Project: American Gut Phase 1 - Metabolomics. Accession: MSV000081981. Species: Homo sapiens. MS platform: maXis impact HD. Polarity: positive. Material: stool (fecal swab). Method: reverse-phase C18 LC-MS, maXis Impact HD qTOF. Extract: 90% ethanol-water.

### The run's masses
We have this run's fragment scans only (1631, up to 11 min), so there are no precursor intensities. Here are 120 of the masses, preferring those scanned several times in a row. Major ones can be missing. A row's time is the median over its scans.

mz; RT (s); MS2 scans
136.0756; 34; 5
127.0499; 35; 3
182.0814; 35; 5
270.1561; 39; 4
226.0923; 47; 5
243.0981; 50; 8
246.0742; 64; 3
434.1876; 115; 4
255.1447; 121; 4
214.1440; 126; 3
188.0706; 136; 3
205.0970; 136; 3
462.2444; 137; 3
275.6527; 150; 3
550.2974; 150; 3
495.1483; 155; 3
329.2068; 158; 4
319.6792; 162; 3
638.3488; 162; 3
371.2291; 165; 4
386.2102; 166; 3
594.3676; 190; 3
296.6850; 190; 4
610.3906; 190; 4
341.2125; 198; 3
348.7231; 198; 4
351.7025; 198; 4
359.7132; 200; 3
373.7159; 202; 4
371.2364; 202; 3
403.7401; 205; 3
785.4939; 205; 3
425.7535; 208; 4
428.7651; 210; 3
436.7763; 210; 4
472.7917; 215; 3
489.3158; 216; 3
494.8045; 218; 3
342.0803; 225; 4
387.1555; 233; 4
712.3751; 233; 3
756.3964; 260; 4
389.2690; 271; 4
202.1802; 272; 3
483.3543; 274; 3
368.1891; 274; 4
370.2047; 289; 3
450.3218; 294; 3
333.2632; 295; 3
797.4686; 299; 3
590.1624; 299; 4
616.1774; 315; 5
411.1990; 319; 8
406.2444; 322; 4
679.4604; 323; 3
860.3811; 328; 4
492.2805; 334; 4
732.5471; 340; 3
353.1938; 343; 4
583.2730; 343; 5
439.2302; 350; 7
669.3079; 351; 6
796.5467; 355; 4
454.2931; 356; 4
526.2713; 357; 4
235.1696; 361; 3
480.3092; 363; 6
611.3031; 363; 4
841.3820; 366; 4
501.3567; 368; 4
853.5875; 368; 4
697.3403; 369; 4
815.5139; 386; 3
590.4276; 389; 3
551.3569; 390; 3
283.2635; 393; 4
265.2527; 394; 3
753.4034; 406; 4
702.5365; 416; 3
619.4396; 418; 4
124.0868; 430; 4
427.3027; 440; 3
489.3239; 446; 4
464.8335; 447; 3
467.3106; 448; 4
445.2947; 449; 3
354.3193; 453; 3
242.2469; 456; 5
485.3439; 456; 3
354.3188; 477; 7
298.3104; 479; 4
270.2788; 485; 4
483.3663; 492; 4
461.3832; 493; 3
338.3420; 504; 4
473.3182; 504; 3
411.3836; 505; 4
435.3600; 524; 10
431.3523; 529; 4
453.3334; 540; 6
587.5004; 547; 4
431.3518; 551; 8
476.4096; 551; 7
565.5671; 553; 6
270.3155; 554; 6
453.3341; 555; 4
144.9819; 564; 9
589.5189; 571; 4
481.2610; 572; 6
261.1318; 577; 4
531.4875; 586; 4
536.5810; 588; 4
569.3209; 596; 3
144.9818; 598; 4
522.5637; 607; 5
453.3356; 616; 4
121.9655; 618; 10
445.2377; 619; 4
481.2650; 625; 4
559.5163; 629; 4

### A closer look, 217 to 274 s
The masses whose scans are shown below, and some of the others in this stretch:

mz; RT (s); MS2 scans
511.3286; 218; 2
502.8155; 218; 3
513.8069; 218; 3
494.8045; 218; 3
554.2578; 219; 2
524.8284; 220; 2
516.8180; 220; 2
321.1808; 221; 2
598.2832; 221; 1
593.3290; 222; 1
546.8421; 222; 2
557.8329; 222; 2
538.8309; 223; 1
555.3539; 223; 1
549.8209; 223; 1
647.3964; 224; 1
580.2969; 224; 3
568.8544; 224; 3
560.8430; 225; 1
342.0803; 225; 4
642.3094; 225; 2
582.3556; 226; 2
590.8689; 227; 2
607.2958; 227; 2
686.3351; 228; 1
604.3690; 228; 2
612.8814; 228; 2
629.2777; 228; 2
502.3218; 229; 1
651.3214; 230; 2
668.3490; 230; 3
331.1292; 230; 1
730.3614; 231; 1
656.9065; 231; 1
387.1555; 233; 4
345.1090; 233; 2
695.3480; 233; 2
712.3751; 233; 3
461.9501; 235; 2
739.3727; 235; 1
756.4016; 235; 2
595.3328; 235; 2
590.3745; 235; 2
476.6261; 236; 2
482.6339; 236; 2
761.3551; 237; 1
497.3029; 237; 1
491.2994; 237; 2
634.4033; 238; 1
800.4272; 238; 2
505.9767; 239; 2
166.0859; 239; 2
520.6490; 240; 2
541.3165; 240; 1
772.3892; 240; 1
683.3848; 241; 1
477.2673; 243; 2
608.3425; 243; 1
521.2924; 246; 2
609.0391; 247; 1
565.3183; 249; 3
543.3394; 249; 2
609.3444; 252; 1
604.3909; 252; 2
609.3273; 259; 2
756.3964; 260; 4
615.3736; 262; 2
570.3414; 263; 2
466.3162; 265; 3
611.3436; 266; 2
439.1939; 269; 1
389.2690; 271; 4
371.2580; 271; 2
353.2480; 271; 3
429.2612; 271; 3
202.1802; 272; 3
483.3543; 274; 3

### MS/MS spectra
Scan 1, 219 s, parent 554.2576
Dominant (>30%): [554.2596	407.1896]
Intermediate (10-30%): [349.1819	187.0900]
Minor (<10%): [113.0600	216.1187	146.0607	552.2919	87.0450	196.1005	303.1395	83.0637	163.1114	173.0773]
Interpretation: Low-mass fragments fit 113.0600 C6H9O2+.

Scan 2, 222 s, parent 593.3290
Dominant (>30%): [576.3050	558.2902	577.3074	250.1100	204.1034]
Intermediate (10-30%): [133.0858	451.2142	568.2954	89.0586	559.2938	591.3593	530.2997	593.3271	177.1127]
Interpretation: Tentative composition C33H45N4O6+. A better scan would help confirm this. Confidence 0.69.
Structure candidates for C33H44N4O6 [M+H]+, most likely first:
Urobilinogen, CCC1=C(C)C(Cc2[nH]c(Cc3[nH]c(CC4NC(=O)C(C)=C4CC)c(C)c3CCC(=O)O)c(CCC(=O)O)c2C)NC1=O 30%
not listed 70%
Peak assignments:
250.1100 C16H14N2O+•
451.2142 C30H29NO3+•
530.2997 C32H40N3O4+ (CH5NO2 lost)
576.3050 C33H42N3O6+ (NH3 lost)
593.3271 C33H45N4O6+ (precursor)

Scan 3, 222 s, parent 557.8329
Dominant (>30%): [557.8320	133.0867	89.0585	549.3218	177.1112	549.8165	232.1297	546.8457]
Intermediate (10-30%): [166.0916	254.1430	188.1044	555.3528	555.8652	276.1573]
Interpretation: Low-mass fragments fit 89.0585 C4H9O2+.

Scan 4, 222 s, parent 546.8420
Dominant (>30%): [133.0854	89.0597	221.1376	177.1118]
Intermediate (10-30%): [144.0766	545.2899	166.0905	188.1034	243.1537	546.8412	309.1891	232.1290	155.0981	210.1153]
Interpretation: Low-mass fragments fit 89.0597 C4H9O2+.

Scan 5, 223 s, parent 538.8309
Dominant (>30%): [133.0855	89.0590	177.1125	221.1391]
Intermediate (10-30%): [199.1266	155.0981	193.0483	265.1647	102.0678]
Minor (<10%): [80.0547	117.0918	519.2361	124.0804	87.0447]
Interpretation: Low-mass fragments fit 117.0918 C6H13O2+, 89.0590 C4H9O2+, 87.0447 C4H7O2+.

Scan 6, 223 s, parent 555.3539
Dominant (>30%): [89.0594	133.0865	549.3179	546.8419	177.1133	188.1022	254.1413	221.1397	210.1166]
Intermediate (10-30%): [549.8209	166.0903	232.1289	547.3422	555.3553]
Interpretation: Tentative composition C30H51O9+. A better scan would help confirm this.

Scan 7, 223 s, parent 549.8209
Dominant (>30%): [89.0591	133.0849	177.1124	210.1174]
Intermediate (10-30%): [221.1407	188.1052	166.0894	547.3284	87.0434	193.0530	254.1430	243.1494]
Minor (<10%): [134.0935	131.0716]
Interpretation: Low-mass fragments fit 89.0591 C4H9O2+, 87.0434 C4H7O2+.

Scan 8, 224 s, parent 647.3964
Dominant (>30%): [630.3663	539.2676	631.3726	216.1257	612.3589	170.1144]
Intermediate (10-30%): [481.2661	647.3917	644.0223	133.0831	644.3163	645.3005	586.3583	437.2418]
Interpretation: Losses from the precursor: NH3 to 630.3663, H2O + NH3 to 612.3589.

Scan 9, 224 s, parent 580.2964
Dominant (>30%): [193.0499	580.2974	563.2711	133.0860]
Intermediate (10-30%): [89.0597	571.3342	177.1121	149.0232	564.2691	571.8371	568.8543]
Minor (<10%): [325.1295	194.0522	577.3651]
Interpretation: Tentative composition C26H46NO13+. Confidence 0.67.
Structure candidates for C26H42O13 [M+NH4]+, most likely first:
O=C(O)c1ccccc1C(=O)OCCOCCOCCOCCOCCOCCOCCOCCOCCO (in silico) 17%
not listed 83%
Peak assignments:
89.0597 C4H9O2+
133.0860 C6H13O3+
149.0232 C8H5O3+
177.1121 C8H17O4+
193.0499 C10H9O4+
563.2711 C26H43O13+ (NH3 lost)
580.2974 C26H46NO13+ (precursor)

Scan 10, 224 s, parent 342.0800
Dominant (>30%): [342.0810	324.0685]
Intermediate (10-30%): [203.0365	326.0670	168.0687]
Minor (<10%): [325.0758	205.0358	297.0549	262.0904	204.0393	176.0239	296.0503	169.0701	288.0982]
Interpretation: alpha-Hydroxymidazolam, C18H13ClFN3O, [M+H]+, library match (level 2). SMILES OCc1ncc2n1-c1ccc(Cl)cc1C(c1ccccc1F)=NC2.
Peak assignments:
203.0365 C11H8ClN2+ (C7H6FNO lost)
262.0904 C17H11FN2+•
324.0685 C18H12ClFN3+ (H2O lost)
325.0758 C18H13ClFN3+•
342.0810 C18H14ClFN3O+ (precursor)

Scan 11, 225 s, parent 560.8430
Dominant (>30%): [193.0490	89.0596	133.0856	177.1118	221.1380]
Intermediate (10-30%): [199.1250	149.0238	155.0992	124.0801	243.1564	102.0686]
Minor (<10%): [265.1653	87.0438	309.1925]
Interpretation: Low-mass fragments fit 89.0596 C4H9O2+, 87.0438 C4H7O2+.

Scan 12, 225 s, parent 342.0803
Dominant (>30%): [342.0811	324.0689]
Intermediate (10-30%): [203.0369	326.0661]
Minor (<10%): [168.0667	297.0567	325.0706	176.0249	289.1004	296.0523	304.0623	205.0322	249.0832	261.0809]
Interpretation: Level 3: C18H13ClFN3O | [M+H]+ | alpha-Hydroxymidazolam or isomer | OCc1ncc2n1-c1ccc(Cl)cc1C(c1ccccc1F)=NC2.
Peak assignments:
249.0832 C16H10FN2+ (C2H4ClNO lost)
289.1004 C18H12FN3+•
297.0567 C17H11ClFN2+ (CH3NO lost)
324.0689 C18H12ClFN3+ (H2O lost)
342.0811 C18H14ClFN3O+ (precursor)

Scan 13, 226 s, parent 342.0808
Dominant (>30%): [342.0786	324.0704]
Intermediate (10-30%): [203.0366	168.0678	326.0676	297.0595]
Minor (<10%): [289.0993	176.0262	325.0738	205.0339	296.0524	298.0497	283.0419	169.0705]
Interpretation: [M+H]+ of alpha-Hydroxymidazolam (C18H13ClFN3O); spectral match. OCc1ncc2n1-c1ccc(Cl)cc1C(c1ccccc1F)=NC2.
Peak assignments:
168.0678 C11H8N2+•
283.0419 C16H9ClFN2+ (C2H5NO lost)
289.0993 C18H12FN3+•
297.0595 C17H11ClFN2+ (CH3NO lost)
324.0704 C18H12ClFN3+ (H2O lost)
342.0786 C18H14ClFN3O+ (precursor)

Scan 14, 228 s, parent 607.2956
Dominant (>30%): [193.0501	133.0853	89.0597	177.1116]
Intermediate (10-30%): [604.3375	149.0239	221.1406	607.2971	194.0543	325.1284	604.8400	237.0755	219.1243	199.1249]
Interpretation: C28H47O14+; most likely C28H46O14 as [M+H]+. No structure assigned. Confidence 0.97. Class: Benzene and substituted derivatives.
Structure candidates for C28H46O14 [M+H]+, most likely first:
O=C(O)c1ccccc1C(=O)OCCOCCOCCOCCOCCOCCOCCOCCOCCOCCO (in silico) 7%
O=C(OCCOCCOCCOCCOCCO)c1ccc(C(=O)OCCOCCOCCOCCOCCO)cc1 4%
O=C(OCCOCCOCCOCCOCCO)c1ccccc1C(=O)OCCOCCOCCOCCOCCO (in silico) 3%
not listed 86%
Peak assignments:
89.0597 C4H9O2+
133.0853 C6H13O3+
149.0239 C8H5O3+
177.1116 C8H17O4+
193.0501 C10H9O4+
237.0755 C12H13O5+
325.1284 C16H21O7+
607.2971 C28H47O14+ (precursor)

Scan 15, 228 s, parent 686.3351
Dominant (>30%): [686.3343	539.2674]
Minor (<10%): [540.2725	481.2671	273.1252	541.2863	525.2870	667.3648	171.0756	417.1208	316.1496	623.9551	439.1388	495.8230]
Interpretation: Low-mass fragments fit 171.0756 C7H11N2O3+.

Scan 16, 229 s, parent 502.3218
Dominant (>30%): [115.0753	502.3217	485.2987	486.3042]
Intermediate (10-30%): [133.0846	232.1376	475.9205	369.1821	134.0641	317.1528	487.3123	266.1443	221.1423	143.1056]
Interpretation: Level 4: C29H42F2N3O2+.
Peak assignments:
115.0753 C6H11O2+
143.1056 C8H15O2+
266.1443 C14H18F2N3+
317.1528 C17H20FN3O2+•
485.2987 C29H39F2N2O2+ (NH3 lost)
486.3042 C29H40F2N2O2+•
502.3217 C29H42F2N3O2+ (precursor)

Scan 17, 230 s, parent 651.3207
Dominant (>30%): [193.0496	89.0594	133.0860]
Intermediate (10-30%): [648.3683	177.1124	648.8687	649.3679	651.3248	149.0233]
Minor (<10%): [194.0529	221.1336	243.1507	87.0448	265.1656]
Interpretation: Low-mass fragments fit 133.0860 C6H13O3+, 89.0594 C4H9O2+, 87.0448 C4H7O2+.

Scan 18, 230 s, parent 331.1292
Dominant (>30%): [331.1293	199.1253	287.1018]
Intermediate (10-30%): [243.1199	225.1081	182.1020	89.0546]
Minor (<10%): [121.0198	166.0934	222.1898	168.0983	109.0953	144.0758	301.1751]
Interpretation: Unassigned.

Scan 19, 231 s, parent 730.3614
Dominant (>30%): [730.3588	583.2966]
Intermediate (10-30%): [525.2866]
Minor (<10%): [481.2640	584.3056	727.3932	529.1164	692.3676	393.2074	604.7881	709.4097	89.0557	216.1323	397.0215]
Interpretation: Losses from the precursor: C6H10O4 to 584.3056.

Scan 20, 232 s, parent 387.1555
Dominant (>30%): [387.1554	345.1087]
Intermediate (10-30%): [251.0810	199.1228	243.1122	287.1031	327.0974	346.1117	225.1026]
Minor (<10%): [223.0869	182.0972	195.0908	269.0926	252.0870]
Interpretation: C20H23N2O6+; most likely C20H22N2O6 as [M+H]+. No structure assigned. Confidence 0.95. Class: Benzene and substituted derivatives.
Peak assignments:
182.0972 C13H12N+
195.0908 C13H11N2+ (C7H12O6 lost)
199.1228 C13H15N2+ (C7H8O6 lost)
223.0869 C14H11N2O+ (C6H12O5 lost)
225.1026 C14H13N2O+ (C6H10O5 lost)
243.1122 C14H15N2O2+ (C6H8O4 lost)
251.0810 C15H11N2O2+ (C5H12O4 lost)
269.0926 C15H13N2O3+ (C5H10O3 lost)
287.1031 C15H15N2O4+ (C5H8O2 lost)
327.0974 C17H15N2O5+ (C3H8O lost)
345.1087 C17H17N2O6+ (C3H6 lost)
387.1554 C20H23N2O6+ (precursor)

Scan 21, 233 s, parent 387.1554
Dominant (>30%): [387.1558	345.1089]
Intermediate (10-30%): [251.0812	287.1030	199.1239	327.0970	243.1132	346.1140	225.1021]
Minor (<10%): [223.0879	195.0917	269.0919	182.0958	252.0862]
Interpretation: C20H23N2O6+; most likely C20H22N2O6 as [M+H]+. No structure assigned. Confidence 0.95. Class: Benzene and substituted derivatives.
Peak assignments:
182.0958 C13H12N+
195.0917 C13H11N2+ (C7H12O6 lost)
225.1021 C14H13N2O+ (C6H10O5 lost)
243.1132 C14H15N2O2+ (C6H8O4 lost)
251.0812 C15H11N2O2+ (C5H12O4 lost)
269.0919 C15H13N2O3+ (C5H10O3 lost)
287.1030 C15H15N2O4+ (C5H8O2 lost)
327.0970 C17H15N2O5+ (C3H8O lost)
345.1089 C17H17N2O6+ (C3H6 lost)
387.1558 C20H23N2O6+ (precursor)

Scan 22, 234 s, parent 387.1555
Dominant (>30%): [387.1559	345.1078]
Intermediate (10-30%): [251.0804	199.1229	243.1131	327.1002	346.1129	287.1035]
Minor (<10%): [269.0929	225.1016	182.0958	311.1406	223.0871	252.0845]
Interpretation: C20H23N2O6+; most likely C20H22N2O6 as [M+H]+. No structure assigned. Confidence 0.95. Class: Benzene and substituted derivatives.
Peak assignments:
182.0958 C13H12N+
199.1229 C13H15N2+ (C7H8O6 lost)
223.0871 C14H11N2O+ (C6H12O5 lost)
225.1016 C14H13N2O+ (C6H10O5 lost)
243.1131 C14H15N2O2+ (C6H8O4 lost)
251.0804 C15H11N2O2+ (C5H12O4 lost)
269.0929 C15H13N2O3+ (C5H10O3 lost)
287.1035 C15H15N2O4+ (C5H8O2 lost)
345.1078 C17H17N2O6+ (C3H6 lost)
387.1559 C20H23N2O6+ (precursor)

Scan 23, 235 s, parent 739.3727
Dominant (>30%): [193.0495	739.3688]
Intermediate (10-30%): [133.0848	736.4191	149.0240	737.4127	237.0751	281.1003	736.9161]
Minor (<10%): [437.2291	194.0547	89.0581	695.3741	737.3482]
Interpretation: Tentative composition C34H59O17+. Another ion of the same compound would help confirm this. Confidence 0.69.
Peak assignments:
133.0848 C6H13O3+
149.0240 C8H5O3+
193.0495 C10H9O4+
237.0751 C12H13O5+
281.1003 C14H17O6+
739.3688 C34H59O17+ (precursor)

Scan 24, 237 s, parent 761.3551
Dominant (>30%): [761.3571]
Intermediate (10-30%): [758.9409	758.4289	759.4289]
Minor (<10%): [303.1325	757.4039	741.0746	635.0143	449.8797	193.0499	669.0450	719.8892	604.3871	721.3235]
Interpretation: Tentative composition C34H58NaO17+. Another ion of the same compound would help confirm this.

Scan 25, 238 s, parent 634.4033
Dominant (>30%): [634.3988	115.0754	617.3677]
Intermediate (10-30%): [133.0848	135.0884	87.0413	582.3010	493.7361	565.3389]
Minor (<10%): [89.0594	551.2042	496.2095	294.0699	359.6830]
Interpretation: Tentative composition C28H60NO14+. A better scan would help confirm this.

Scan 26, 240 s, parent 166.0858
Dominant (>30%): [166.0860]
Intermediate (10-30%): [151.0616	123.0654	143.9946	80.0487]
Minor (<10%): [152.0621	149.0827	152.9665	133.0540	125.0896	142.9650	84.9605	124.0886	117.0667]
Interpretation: C9H12NO2+; most likely C9H11NO2 as [M+H]+. No structure assigned.

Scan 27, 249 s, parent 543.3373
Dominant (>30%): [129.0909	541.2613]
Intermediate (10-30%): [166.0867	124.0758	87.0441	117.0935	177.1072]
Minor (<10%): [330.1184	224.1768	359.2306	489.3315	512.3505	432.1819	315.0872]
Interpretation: Low-mass fragments fit 166.0867 C9H12NO2+, 124.0758 C7H10NO+, 87.0441 C4H7O2+.

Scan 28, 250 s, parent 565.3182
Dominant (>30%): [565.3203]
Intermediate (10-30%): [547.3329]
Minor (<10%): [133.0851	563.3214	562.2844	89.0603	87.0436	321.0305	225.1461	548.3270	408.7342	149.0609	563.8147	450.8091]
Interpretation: Low-mass fragments fit 89.0603 C4H9O2+, 87.0436 C4H7O2+.

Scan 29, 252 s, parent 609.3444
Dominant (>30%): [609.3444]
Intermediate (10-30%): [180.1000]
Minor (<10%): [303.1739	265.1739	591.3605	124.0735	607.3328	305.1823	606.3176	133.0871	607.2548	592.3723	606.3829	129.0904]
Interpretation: No annotation.

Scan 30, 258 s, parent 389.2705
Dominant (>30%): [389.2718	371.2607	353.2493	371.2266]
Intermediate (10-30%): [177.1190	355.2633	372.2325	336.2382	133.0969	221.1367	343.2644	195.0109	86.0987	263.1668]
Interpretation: Losses from the precursor: H2O to 371.2607, 2 H2O to 353.2493, CH2O2 to 343.2644. Low-mass fragments fit 133.0969 C5H13N2O2+.

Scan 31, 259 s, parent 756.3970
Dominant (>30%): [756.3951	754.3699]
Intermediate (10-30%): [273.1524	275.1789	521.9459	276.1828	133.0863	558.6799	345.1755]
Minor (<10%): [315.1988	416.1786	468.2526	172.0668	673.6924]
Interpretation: Low-mass fragments fit 133.0863 C6H13O3+.

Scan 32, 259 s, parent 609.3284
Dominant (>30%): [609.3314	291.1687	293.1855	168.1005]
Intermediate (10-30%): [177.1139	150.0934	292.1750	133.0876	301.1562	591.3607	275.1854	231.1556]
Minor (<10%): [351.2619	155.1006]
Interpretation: C33H45N4O7+; most likely C33H44N4O7 as [M+H]+. No structure assigned. Confidence 0.90. Class: Tetrapyrroles and derivatives. A better scan would help confirm this.
Peak assignments:
168.1005 C7H12N4O+•
291.1687 C16H23N2O3+
292.1750 C13H26NO6+
293.1855 C16H25N2O3+
351.2619 C20H35N2O3+
609.3314 C33H45N4O7+ (precursor)

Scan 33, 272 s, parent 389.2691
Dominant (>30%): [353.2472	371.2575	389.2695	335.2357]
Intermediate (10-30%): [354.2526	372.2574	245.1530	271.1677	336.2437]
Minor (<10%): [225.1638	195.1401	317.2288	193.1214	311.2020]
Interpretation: Ion formula C24H37O4+; adduct and structure open. Confidence 1.00.
Peak assignments:
193.1214 C12H17O2+ (C12H20O2 lost)
225.1638 C17H21+ (C7H16O4 lost)
245.1530 C16H21O2+ (C8H16O2 lost)
271.1677 C18H23O2+ (C6H14O2 lost)
335.2357 C24H31O+ (3 H2O lost)
336.2437 C24H32O+•
353.2472 C24H33O2+ (2 H2O lost)
371.2575 C24H35O3+ (H2O lost)
389.2695 C24H37O4+ (precursor)

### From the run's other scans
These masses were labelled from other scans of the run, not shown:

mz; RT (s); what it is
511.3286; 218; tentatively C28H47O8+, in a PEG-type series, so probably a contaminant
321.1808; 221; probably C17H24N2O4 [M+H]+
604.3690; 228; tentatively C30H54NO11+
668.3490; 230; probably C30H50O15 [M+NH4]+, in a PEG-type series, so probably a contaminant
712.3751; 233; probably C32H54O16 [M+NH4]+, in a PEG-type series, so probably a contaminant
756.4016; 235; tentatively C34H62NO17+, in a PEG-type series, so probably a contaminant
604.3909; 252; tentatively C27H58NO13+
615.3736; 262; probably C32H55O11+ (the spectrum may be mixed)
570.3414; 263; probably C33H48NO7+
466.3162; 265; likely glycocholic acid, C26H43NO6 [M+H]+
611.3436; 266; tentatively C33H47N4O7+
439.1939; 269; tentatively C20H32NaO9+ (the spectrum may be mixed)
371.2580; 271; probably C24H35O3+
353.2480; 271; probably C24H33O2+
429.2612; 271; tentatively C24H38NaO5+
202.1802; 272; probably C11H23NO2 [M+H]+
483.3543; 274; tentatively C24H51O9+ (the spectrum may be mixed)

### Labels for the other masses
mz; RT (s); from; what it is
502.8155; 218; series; likely an ethoxylated polymer, one of a series 44.026 Da apart in neutral mass
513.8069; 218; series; likely an ethoxylated polymer, one of a series 44.026 Da apart in neutral mass
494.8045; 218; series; likely an ethoxylated polymer, one of a series 44.026 Da apart in neutral mass
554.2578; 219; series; likely an ethoxylated polymer, one of a series 44.026 Da apart in neutral mass
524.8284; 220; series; likely an ethoxylated polymer, one of a series 44.026 Da apart in neutral mass
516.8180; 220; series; likely an ethoxylated polymer, one of a series 44.026 Da apart in neutral mass
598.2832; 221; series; likely an ethoxylated polymer, one of a series 44.026 Da apart in neutral mass
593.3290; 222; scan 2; tentatively C33H45N4O6+
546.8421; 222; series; likely an ethoxylated polymer, one of a series 44.026 Da apart in neutral mass
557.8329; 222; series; likely an ethoxylated polymer, one of a series 44.026 Da apart in neutral mass
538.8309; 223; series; likely an ethoxylated polymer, one of a series 44.026 Da apart in neutral mass
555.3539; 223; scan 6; tentatively C30H51O9+, in a PEG-type series, so probably a contaminant
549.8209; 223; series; likely an ethoxylated polymer, one of a series 44.026 Da apart in neutral mass
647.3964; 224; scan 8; unknown
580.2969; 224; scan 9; tentatively C26H46NO13+
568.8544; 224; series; likely an ethoxylated polymer, one of a series 44.026 Da apart in neutral mass
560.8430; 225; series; likely an ethoxylated polymer, one of a series 44.026 Da apart in neutral mass
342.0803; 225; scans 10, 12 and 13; putatively alpha-Hydroxymidazolam, C18H13ClFN3O [M+H]+
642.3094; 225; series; likely an ethoxylated polymer, one of a series 44.026 Da apart in neutral mass
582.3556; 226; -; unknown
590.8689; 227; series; likely an ethoxylated polymer, one of a series 44.026 Da apart in neutral mass
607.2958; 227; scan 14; probably C28H46O14 [M+H]+
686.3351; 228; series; likely an ethoxylated polymer, one of a series 44.026 Da apart in neutral mass
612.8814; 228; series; likely an ethoxylated polymer, one of a series 44.026 Da apart in neutral mass
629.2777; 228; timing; probably [M+Na]+ of the molecule that gives 607.2958 (C28H46O14)
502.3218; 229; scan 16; C29H42F2N3O2+
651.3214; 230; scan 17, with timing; probably [M+H]+ of the molecule that gives 668.3490 (C30H50O15), in a PEG-type series, so probably a contaminant
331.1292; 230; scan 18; unknown
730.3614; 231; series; likely an ethoxylated polymer, one of a series 44.026 Da apart in neutral mass
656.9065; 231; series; likely an ethoxylated polymer, one of a series 44.026 Da apart in neutral mass
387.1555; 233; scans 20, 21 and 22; probably C20H22N2O6 [M+H]+
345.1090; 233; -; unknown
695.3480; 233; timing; probably [M+H]+ of the molecule that gives 712.3751 (C32H54O16), in a PEG-type series, so probably a contaminant
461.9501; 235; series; likely an ethoxylated polymer, one of a series 44.026 Da apart in neutral mass
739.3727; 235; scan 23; tentatively C34H59O17+
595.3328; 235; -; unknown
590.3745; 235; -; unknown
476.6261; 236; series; likely an ethoxylated polymer, one of a series 44.026 Da apart in neutral mass
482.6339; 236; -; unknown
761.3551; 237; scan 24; tentatively C34H58NaO17+
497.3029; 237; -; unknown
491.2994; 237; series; likely an ethoxylated polymer, one of a series 44.026 Da apart in neutral mass
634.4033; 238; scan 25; tentatively C28H60NO14+
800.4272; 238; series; likely an ethoxylated polymer, one of a series 44.026 Da apart in neutral mass
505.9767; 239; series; likely an ethoxylated polymer, one of a series 44.026 Da apart in neutral mass
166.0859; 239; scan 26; probably C9H11NO2 [M+H]+
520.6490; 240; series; likely an ethoxylated polymer, one of a series 44.026 Da apart in neutral mass
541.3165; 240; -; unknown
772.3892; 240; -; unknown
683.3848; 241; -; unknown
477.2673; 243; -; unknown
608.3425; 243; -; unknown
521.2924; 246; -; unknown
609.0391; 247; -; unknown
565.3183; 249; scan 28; unknown
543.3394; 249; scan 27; unknown
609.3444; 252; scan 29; unknown
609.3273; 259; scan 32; probably C33H44N4O7 [M+H]+
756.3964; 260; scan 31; unknown
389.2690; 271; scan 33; C24H37O4+

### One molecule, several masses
- At 227 s, 2 masses probably come from one molecule, C28H46O14: 607.2958 [M+H]+ and 629.2777 [M+Na]+.
- At 230 s, 2 masses probably come from one molecule, C30H50O15, in a PEG-type series, so probably a contaminant: 668.3490 [M+NH4]+ and 651.3214 [M+H]+.
- At 233 s, 2 masses probably come from one molecule, C32H54O16, in a PEG-type series, so probably a contaminant: 712.3751 [M+NH4]+ and 695.3480 [M+H]+.